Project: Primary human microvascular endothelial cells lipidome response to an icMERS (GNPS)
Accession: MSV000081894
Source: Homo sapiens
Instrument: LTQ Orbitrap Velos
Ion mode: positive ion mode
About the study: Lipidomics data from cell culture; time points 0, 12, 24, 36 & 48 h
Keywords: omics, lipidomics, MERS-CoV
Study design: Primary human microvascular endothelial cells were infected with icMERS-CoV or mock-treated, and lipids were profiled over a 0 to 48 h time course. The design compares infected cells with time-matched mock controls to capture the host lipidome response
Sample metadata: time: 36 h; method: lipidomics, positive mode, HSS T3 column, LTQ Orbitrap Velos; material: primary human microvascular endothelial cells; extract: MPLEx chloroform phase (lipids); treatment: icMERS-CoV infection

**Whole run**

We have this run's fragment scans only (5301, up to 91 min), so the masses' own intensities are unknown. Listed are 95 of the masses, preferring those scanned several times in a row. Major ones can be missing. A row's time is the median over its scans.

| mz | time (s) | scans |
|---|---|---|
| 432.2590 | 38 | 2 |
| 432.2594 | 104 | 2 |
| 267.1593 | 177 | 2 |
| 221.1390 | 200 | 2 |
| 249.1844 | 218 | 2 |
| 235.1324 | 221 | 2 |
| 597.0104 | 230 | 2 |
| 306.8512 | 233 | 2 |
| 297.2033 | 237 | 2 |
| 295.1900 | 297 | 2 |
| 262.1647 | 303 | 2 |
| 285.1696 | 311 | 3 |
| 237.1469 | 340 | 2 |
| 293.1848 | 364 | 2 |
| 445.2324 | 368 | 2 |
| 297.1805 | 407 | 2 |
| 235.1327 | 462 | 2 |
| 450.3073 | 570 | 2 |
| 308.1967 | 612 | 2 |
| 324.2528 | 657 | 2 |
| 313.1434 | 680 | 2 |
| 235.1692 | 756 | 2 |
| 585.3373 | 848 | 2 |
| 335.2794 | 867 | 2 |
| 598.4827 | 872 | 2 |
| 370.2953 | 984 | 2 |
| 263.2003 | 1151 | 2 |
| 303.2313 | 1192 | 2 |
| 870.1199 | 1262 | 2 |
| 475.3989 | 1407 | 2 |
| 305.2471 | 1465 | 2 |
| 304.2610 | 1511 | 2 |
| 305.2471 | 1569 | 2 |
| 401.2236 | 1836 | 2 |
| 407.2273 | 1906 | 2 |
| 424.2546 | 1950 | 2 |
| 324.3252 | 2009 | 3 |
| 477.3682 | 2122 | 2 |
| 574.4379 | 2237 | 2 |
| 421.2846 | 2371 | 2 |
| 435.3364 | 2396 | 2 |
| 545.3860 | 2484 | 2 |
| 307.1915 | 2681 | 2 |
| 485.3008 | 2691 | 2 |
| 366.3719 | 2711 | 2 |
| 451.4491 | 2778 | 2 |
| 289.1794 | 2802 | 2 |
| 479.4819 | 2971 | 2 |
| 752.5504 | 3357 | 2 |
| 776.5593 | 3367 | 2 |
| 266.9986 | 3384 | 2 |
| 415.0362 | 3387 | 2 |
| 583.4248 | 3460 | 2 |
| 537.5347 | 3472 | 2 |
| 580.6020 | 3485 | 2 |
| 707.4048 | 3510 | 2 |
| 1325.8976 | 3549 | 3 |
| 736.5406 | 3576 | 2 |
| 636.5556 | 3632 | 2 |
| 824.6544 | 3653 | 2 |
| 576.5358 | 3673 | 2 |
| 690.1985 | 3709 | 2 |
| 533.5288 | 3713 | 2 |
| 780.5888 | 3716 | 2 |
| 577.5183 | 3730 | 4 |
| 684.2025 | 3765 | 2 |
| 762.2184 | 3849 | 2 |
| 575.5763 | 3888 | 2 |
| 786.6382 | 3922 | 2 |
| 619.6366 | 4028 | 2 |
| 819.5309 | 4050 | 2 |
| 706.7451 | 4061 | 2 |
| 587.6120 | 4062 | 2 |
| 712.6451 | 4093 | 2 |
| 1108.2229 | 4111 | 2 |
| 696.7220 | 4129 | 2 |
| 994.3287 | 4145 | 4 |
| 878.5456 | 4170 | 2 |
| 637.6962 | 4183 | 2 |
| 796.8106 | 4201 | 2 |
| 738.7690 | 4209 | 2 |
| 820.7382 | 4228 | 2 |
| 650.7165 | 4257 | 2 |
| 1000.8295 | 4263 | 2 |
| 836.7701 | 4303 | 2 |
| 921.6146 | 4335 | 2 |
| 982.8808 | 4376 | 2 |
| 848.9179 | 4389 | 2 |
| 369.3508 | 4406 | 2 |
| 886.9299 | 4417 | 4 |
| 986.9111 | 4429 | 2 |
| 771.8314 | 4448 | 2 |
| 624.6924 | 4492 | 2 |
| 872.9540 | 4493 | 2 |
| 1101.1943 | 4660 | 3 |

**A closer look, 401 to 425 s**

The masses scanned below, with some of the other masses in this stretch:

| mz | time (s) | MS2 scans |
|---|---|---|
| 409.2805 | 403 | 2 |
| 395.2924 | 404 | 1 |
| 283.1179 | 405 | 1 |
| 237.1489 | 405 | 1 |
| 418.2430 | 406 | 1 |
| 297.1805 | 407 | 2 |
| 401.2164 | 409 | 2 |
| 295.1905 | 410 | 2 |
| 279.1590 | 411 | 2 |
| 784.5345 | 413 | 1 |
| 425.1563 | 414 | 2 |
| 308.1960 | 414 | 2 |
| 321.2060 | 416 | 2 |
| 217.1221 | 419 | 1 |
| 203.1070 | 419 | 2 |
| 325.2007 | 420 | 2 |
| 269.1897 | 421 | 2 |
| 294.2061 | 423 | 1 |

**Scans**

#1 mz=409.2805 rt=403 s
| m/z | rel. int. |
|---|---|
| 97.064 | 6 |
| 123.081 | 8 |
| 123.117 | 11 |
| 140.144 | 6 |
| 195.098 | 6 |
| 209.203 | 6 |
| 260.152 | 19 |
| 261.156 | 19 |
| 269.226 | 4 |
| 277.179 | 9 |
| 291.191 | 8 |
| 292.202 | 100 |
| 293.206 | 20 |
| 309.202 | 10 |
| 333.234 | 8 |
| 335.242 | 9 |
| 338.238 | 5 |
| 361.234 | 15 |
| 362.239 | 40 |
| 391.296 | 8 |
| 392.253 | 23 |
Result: The ion is C21H37N4O4+. Another ion of the same compound would help confirm this. Estimated probability 0.93.
Assigned peaks: m/z 97.064 C6H9O+; m/z 123.081 C8H11O+; m/z 123.117 C9H15+; m/z 140.144 C9H18N+; m/z 260.152 C15H20N2O2+•; m/z 261.156 C10H21N4O4+; m/z 292.202 C16H26N3O2+; m/z 392.253 C21H34N3O4+

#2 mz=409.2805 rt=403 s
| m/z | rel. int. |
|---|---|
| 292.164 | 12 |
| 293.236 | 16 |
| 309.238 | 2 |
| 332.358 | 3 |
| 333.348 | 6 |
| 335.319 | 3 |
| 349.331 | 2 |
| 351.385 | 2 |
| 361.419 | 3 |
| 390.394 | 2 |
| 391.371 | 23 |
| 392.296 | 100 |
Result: The ion is C21H37N4O4+. Another ion of the same compound would help confirm this. Some main peaks are unassigned, so the spectrum may be mixed.

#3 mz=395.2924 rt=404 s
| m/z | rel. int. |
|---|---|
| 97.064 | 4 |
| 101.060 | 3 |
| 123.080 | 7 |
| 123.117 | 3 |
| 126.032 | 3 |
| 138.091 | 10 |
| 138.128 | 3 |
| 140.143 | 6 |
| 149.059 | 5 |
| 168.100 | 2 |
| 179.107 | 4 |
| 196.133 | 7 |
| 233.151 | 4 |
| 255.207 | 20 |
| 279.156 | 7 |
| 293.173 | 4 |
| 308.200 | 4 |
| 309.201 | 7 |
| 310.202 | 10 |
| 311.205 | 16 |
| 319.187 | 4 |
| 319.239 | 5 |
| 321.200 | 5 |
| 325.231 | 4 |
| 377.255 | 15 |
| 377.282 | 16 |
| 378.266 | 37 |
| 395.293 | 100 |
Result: Mass differences fit NH3 to 378.266, H2O to 377.282. Low-mass fragments fit 140.143 C9H18N+, 138.128 C9H16N+, 138.091 C8H12NO+, 123.117 C9H15+, 101.060 C5H9O2+. No formula scored well. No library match.

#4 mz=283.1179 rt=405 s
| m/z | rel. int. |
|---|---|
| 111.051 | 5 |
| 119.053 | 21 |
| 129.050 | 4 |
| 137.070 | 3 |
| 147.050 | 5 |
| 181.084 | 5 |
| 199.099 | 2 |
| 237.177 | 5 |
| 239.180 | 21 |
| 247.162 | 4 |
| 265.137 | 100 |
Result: Tentative composition C14H19O6+. A better scan would help confirm this. Some main peaks are unassigned, so the spectrum may be mixed.

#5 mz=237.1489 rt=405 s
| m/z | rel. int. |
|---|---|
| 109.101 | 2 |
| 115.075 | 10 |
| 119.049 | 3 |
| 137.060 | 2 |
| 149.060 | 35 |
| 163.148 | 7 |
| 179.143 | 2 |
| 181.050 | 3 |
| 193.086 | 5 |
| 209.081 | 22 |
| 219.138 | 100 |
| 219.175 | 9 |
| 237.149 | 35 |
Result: Ion C14H21O3+, likely [M+H]+ of C14H20O3; structure open. Estimated probability 0.95. Likely class: Organooxygen compounds.
Assigned peaks: m/z 115.075 C6H11O2+; m/z 149.060 C9H9O2+; m/z 163.148 C12H19+; m/z 193.086 C11H13O3+; m/z 219.138 C14H19O2+; m/z 237.149 precursor

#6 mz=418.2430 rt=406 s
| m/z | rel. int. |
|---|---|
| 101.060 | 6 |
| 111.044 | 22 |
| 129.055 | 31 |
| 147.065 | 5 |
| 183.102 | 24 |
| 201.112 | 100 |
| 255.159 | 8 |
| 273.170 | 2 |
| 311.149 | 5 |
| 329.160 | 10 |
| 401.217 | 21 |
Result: Level 3: C20H32O8 | [M+NH4]+ | (AA-BD)2 cylic or isomer | O=C1CCCCC(=O)OCCCCOC(=O)CCCCC(=O)OCCCCO1.
Assigned peaks: m/z 101.060 C5H9O2+; m/z 111.044 C6H7O2+; m/z 129.055 C6H9O3+; m/z 147.065 C6H11O4+; m/z 183.102 C10H15O3+; m/z 201.112 C10H17O4+; m/z 255.159 C14H23O4+; m/z 401.217 C20H33O8+

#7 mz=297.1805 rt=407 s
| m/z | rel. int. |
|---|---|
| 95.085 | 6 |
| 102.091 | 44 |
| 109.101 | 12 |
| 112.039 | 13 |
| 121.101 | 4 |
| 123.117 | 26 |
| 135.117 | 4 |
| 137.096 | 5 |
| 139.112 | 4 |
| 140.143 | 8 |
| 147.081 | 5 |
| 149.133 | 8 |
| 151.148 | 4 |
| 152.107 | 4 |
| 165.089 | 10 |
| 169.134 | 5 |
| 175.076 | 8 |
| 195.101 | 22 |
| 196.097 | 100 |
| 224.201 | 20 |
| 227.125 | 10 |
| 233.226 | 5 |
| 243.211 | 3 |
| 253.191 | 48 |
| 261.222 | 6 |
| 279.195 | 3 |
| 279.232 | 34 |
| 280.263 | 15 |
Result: Tentative composition C15H25N2O4+. A better scan would help confirm this. Estimated probability 0.75.
Assigned peaks: m/z 95.085 C7H11+; m/z 102.091 C5H12NO+; m/z 109.101 C8H13+; m/z 112.039 C5H6NO2+; m/z 123.117 C9H15+; m/z 137.096 C9H13O+; m/z 139.112 C9H15O+; m/z 140.143 C9H18N+; m/z 147.081 C10H11O+; m/z 149.133 C11H17+; m/z 151.148 C11H19+; m/z 152.107 C9H14NO+; m/z 169.134 C9H17N2O+; m/z 195.101 C11H15O3+; m/z 196.097 C10H14NO3+; m/z 253.191 C14H25N2O2+

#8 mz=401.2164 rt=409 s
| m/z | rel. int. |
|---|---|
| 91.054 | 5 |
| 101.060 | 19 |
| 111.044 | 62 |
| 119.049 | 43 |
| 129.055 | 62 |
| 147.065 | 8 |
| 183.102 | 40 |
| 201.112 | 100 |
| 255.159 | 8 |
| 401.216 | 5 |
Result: Comes out with scan 6, and the two masses fit one molecule, C20H32O8, as [M+NH4]+ there and [M+H]+ here. The ion is then C20H33O8+.
Assigned peaks: m/z 91.054 C7H7+; m/z 101.060 C5H9O2+; m/z 111.044 C6H7O2+; m/z 119.049 C8H7O+; m/z 129.055 C6H9O3+; m/z 147.065 C6H11O4+; m/z 183.102 C10H15O3+; m/z 201.112 C10H17O4+; m/z 255.159 C14H23O4+; m/z 401.216 precursor

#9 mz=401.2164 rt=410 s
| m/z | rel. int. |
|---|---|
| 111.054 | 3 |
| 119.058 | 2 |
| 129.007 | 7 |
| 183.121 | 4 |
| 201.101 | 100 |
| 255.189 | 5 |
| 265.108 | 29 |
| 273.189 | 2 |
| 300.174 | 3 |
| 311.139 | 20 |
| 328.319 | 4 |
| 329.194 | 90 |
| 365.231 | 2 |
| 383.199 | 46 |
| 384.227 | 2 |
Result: Elutes with scan 6, and the two masses fit one molecule, C20H32O8, as [M+NH4]+ there and [M+H]+ here. So this ion is probably C20H33O8+.

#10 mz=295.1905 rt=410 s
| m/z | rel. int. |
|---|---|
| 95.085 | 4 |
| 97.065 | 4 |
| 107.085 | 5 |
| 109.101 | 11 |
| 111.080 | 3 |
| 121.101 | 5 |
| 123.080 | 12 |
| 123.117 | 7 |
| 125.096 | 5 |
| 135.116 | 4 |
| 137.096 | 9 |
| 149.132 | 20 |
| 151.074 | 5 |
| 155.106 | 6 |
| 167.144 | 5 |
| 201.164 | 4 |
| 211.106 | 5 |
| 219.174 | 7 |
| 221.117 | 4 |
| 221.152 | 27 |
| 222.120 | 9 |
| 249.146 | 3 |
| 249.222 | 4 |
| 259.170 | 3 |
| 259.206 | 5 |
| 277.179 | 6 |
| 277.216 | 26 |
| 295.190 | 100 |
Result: The ion is C17H27O4+. Estimated probability 0.98.
Assigned peaks: m/z 95.085 C7H11+; m/z 97.065 C6H9O+; m/z 107.085 C8H11+; m/z 109.101 C8H13+; m/z 111.080 C7H11O+; m/z 121.101 C9H13+; m/z 123.080 C8H11O+; m/z 123.117 C9H15+; m/z 125.096 C8H13O+; m/z 135.116 C10H15+; m/z 137.096 C9H13O+; m/z 149.132 C11H17+; m/z 155.106 C9H15O2+; m/z 167.144 C11H19O+; m/z 201.164 C15H21+; m/z 219.174 C15H23O+; m/z 221.117 C13H17O3+; m/z 259.170 C17H23O2+; m/z 277.179 C17H25O3+; m/z 295.190 precursor

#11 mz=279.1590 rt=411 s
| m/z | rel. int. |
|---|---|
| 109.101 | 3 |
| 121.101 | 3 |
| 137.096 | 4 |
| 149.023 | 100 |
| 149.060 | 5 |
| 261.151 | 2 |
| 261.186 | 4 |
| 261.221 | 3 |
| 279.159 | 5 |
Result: Ion C16H23O4+, likely [M+H]+ of C16H22O4; structure open. Estimated probability 0.97. Likely class: Benzene and substituted derivatives.
Assigned peaks: m/z 137.096 C9H13O+; m/z 149.023 C8H5O3+; m/z 149.060 C9H9O2+; m/z 279.159 precursor

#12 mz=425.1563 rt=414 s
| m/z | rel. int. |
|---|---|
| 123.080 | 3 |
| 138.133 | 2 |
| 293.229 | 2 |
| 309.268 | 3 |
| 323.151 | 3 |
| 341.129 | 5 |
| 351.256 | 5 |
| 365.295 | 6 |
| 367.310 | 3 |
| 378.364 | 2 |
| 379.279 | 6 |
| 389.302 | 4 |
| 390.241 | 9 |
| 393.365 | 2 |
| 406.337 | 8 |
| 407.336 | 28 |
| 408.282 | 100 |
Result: Tentative composition C22H26NaO7+. Another ion of the same compound would help confirm this. Some main peaks are unassigned, so the spectrum may be mixed.

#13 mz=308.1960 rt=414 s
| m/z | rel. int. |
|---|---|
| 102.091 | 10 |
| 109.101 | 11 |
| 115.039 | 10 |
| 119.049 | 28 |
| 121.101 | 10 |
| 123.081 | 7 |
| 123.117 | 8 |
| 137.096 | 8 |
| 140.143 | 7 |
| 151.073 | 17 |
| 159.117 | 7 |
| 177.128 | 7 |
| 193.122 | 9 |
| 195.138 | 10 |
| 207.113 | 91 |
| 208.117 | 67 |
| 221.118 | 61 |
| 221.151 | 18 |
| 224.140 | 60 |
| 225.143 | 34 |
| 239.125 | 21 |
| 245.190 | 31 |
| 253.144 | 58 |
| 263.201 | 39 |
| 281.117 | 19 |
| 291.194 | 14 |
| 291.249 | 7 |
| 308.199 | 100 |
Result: Tentative composition C16H26N3O3+. A better scan would help confirm this. Estimated probability 0.75.
Assigned peaks: m/z 102.091 C5H12NO+; m/z 109.101 C8H13+; m/z 115.039 C5H7O3+; m/z 119.049 C8H7O+; m/z 121.101 C9H13+; m/z 123.081 C8H11O+; m/z 123.117 C9H15+; m/z 137.096 C9H13O+; m/z 140.143 C9H18N+; m/z 159.117 C12H15+; m/z 177.128 C12H17O+; m/z 193.122 C12H17O2+; m/z 195.138 C12H19O2+; m/z 207.113 C11H15N2O2+; m/z 221.118 C13H17O3+; m/z 221.151 C12H19N3O+•; m/z 224.140 C11H18N3O2+; m/z 239.125 C11H17N3O3+•; m/z 291.194 C16H25N3O2+•; m/z 308.199 precursor

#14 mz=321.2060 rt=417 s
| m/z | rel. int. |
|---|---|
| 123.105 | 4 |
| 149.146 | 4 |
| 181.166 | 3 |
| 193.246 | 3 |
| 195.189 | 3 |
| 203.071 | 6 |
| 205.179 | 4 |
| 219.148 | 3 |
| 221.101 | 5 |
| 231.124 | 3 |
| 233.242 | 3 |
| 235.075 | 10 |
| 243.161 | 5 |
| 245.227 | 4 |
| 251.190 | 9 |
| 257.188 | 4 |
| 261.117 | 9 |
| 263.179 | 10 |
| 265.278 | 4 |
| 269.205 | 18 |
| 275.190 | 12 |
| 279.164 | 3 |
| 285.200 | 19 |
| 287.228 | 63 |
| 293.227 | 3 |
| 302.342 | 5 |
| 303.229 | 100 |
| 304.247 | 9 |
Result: The ion is C19H29O4+. A better scan would help confirm this. Some main peaks are unassigned, so the spectrum may be mixed.

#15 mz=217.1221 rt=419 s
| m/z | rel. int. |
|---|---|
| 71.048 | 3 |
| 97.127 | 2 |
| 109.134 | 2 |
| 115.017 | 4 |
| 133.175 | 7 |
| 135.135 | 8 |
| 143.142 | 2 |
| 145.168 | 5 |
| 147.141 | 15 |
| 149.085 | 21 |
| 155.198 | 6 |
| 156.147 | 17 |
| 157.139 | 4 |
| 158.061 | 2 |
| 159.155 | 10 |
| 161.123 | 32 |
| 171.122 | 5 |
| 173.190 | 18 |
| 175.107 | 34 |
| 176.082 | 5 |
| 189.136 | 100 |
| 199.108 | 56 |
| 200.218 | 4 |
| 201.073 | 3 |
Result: Tentative composition C14H17O2+. A better scan would help confirm this. Some main peaks are unassigned, so the spectrum may be mixed.

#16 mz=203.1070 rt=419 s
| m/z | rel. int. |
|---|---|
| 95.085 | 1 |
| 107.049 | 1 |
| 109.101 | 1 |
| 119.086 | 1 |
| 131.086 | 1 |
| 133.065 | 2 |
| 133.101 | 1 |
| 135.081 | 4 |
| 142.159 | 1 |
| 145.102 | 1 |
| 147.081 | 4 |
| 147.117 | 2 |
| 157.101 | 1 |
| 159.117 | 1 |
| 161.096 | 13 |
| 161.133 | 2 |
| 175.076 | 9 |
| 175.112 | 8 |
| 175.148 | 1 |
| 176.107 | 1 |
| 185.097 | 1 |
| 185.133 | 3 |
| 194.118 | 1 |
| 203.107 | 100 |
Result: The ion is C13H15O2+. Estimated probability 0.98.
Assigned peaks: m/z 95.085 C7H11+; m/z 107.049 C7H7O+; m/z 119.086 C9H11+; m/z 131.086 C10H11+; m/z 133.065 C9H9O+; m/z 133.101 C10H13+; m/z 135.081 C9H11O+; m/z 145.102 C11H13+; m/z 147.081 C10H11O+; m/z 147.117 C11H15+; m/z 157.101 C12H13+; m/z 159.117 C12H15+; m/z 161.096 C11H13O+; m/z 175.076 C11H11O2+; m/z 175.112 C12H15O+; m/z 185.097 C13H13O+; m/z 203.107 precursor

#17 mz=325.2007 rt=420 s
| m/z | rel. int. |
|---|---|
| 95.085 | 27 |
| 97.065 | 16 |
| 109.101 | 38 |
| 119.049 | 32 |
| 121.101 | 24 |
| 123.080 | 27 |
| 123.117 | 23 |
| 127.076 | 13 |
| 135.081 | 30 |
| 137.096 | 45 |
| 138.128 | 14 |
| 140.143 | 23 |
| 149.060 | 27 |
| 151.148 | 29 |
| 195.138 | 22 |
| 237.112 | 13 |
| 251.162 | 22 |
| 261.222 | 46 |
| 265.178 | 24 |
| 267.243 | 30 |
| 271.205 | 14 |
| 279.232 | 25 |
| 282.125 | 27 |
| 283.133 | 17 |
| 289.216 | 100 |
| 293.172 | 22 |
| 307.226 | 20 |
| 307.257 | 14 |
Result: Tentative composition C18H29O5+. The call may need more than this one scan. Estimated probability 0.61.
Assigned peaks: m/z 95.085 C7H11+; m/z 97.065 C6H9O+; m/z 109.101 C8H13+; m/z 119.049 C8H7O+; m/z 121.101 C9H13+; m/z 123.080 C8H11O+; m/z 123.117 C9H15+; m/z 127.076 C7H11O2+; m/z 135.081 C9H11O+; m/z 137.096 C9H13O+; m/z 149.060 C9H9O2+; m/z 151.148 C11H19+; m/z 195.138 C12H19O2+; m/z 237.112 C13H17O4+

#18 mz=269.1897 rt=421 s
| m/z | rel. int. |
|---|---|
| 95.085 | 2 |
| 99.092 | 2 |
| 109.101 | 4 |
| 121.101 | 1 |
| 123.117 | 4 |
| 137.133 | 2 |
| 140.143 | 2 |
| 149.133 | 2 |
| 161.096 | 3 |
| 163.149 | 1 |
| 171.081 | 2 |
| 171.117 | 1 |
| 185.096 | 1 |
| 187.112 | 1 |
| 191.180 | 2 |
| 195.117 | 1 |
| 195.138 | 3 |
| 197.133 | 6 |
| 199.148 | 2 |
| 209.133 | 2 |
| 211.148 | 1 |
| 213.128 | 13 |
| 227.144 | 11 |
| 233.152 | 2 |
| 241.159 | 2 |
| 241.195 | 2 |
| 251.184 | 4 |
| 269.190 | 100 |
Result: Tentative composition C19H25O+. Estimated probability 0.79.
Assigned peaks: m/z 95.085 C7H11+; m/z 109.101 C8H13+; m/z 121.101 C9H13+; m/z 123.117 C9H15+; m/z 137.133 C10H17+; m/z 149.133 C11H17+; m/z 161.096 C11H13O+; m/z 163.149 C12H19+; m/z 171.081 C12H11O+; m/z 171.117 C13H15+; m/z 185.096 C13H13O+; m/z 187.112 C13H15O+; m/z 195.117 C15H15+; m/z 197.133 C15H17+; m/z 199.148 C15H19+; m/z 209.133 C16H17+; m/z 211.148 C16H19+; m/z 213.128 C15H17O+; m/z 227.144 C16H19O+; m/z 241.159 C17H21O+; m/z 241.195 C18H25+; m/z 269.190 precursor

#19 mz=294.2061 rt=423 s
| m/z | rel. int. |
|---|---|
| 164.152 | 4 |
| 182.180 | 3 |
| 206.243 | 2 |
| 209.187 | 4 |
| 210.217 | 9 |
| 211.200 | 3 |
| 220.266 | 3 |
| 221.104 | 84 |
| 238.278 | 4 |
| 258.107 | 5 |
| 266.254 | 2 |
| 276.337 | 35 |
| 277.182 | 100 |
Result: Tentative composition C17H28NO3+.

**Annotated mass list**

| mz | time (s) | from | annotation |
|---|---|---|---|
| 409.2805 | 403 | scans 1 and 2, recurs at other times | probably C21H37N4O4+ (perhaps background, or a peak's tail) |
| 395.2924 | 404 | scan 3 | unassigned |
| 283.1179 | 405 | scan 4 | tentatively C14H19O6+ (the spectrum may be mixed) |
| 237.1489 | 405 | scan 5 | probably C14H20O3 [M+H]+ |
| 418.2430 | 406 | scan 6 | tentatively (AA-BD)2 cylic or an isomer, C20H32O8 [M+NH4]+, usually a lab contaminant |
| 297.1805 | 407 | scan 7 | tentatively C15H25N2O4+ |
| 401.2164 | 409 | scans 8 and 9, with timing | probably [M+H]+ of the molecule that gives 418.2430 (tentatively (AA-BD)2 cylic or an isomer), usually a lab contaminant |
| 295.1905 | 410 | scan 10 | C17H27O4+ |
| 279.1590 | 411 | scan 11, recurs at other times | probably C16H22O4 [M+H]+ (perhaps background, or a peak's tail) |
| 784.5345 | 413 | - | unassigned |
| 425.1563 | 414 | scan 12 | tentatively C22H26NaO7+ (the spectrum may be mixed) |
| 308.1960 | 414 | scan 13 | tentatively C16H26N3O3+ |
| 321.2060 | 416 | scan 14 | probably C19H29O4+ (the spectrum may be mixed) |
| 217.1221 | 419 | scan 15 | tentatively C14H17O2+ (the spectrum may be mixed) |
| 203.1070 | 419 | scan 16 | C13H15O2+ |
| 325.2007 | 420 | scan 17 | tentatively C18H29O5+ |
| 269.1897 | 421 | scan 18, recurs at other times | tentatively C19H25O+ (perhaps background, or a peak's tail) |
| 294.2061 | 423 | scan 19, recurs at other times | tentatively C17H28NO3+ (perhaps background, or a peak's tail) |

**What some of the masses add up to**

- At 406 s, 2 masses probably come from one molecule, tentatively (AA-BD)2 cylic or an isomer (C20H32O8), usually a lab contaminant: 418.2430 [M+NH4]+ and 401.2164 [M+H]+.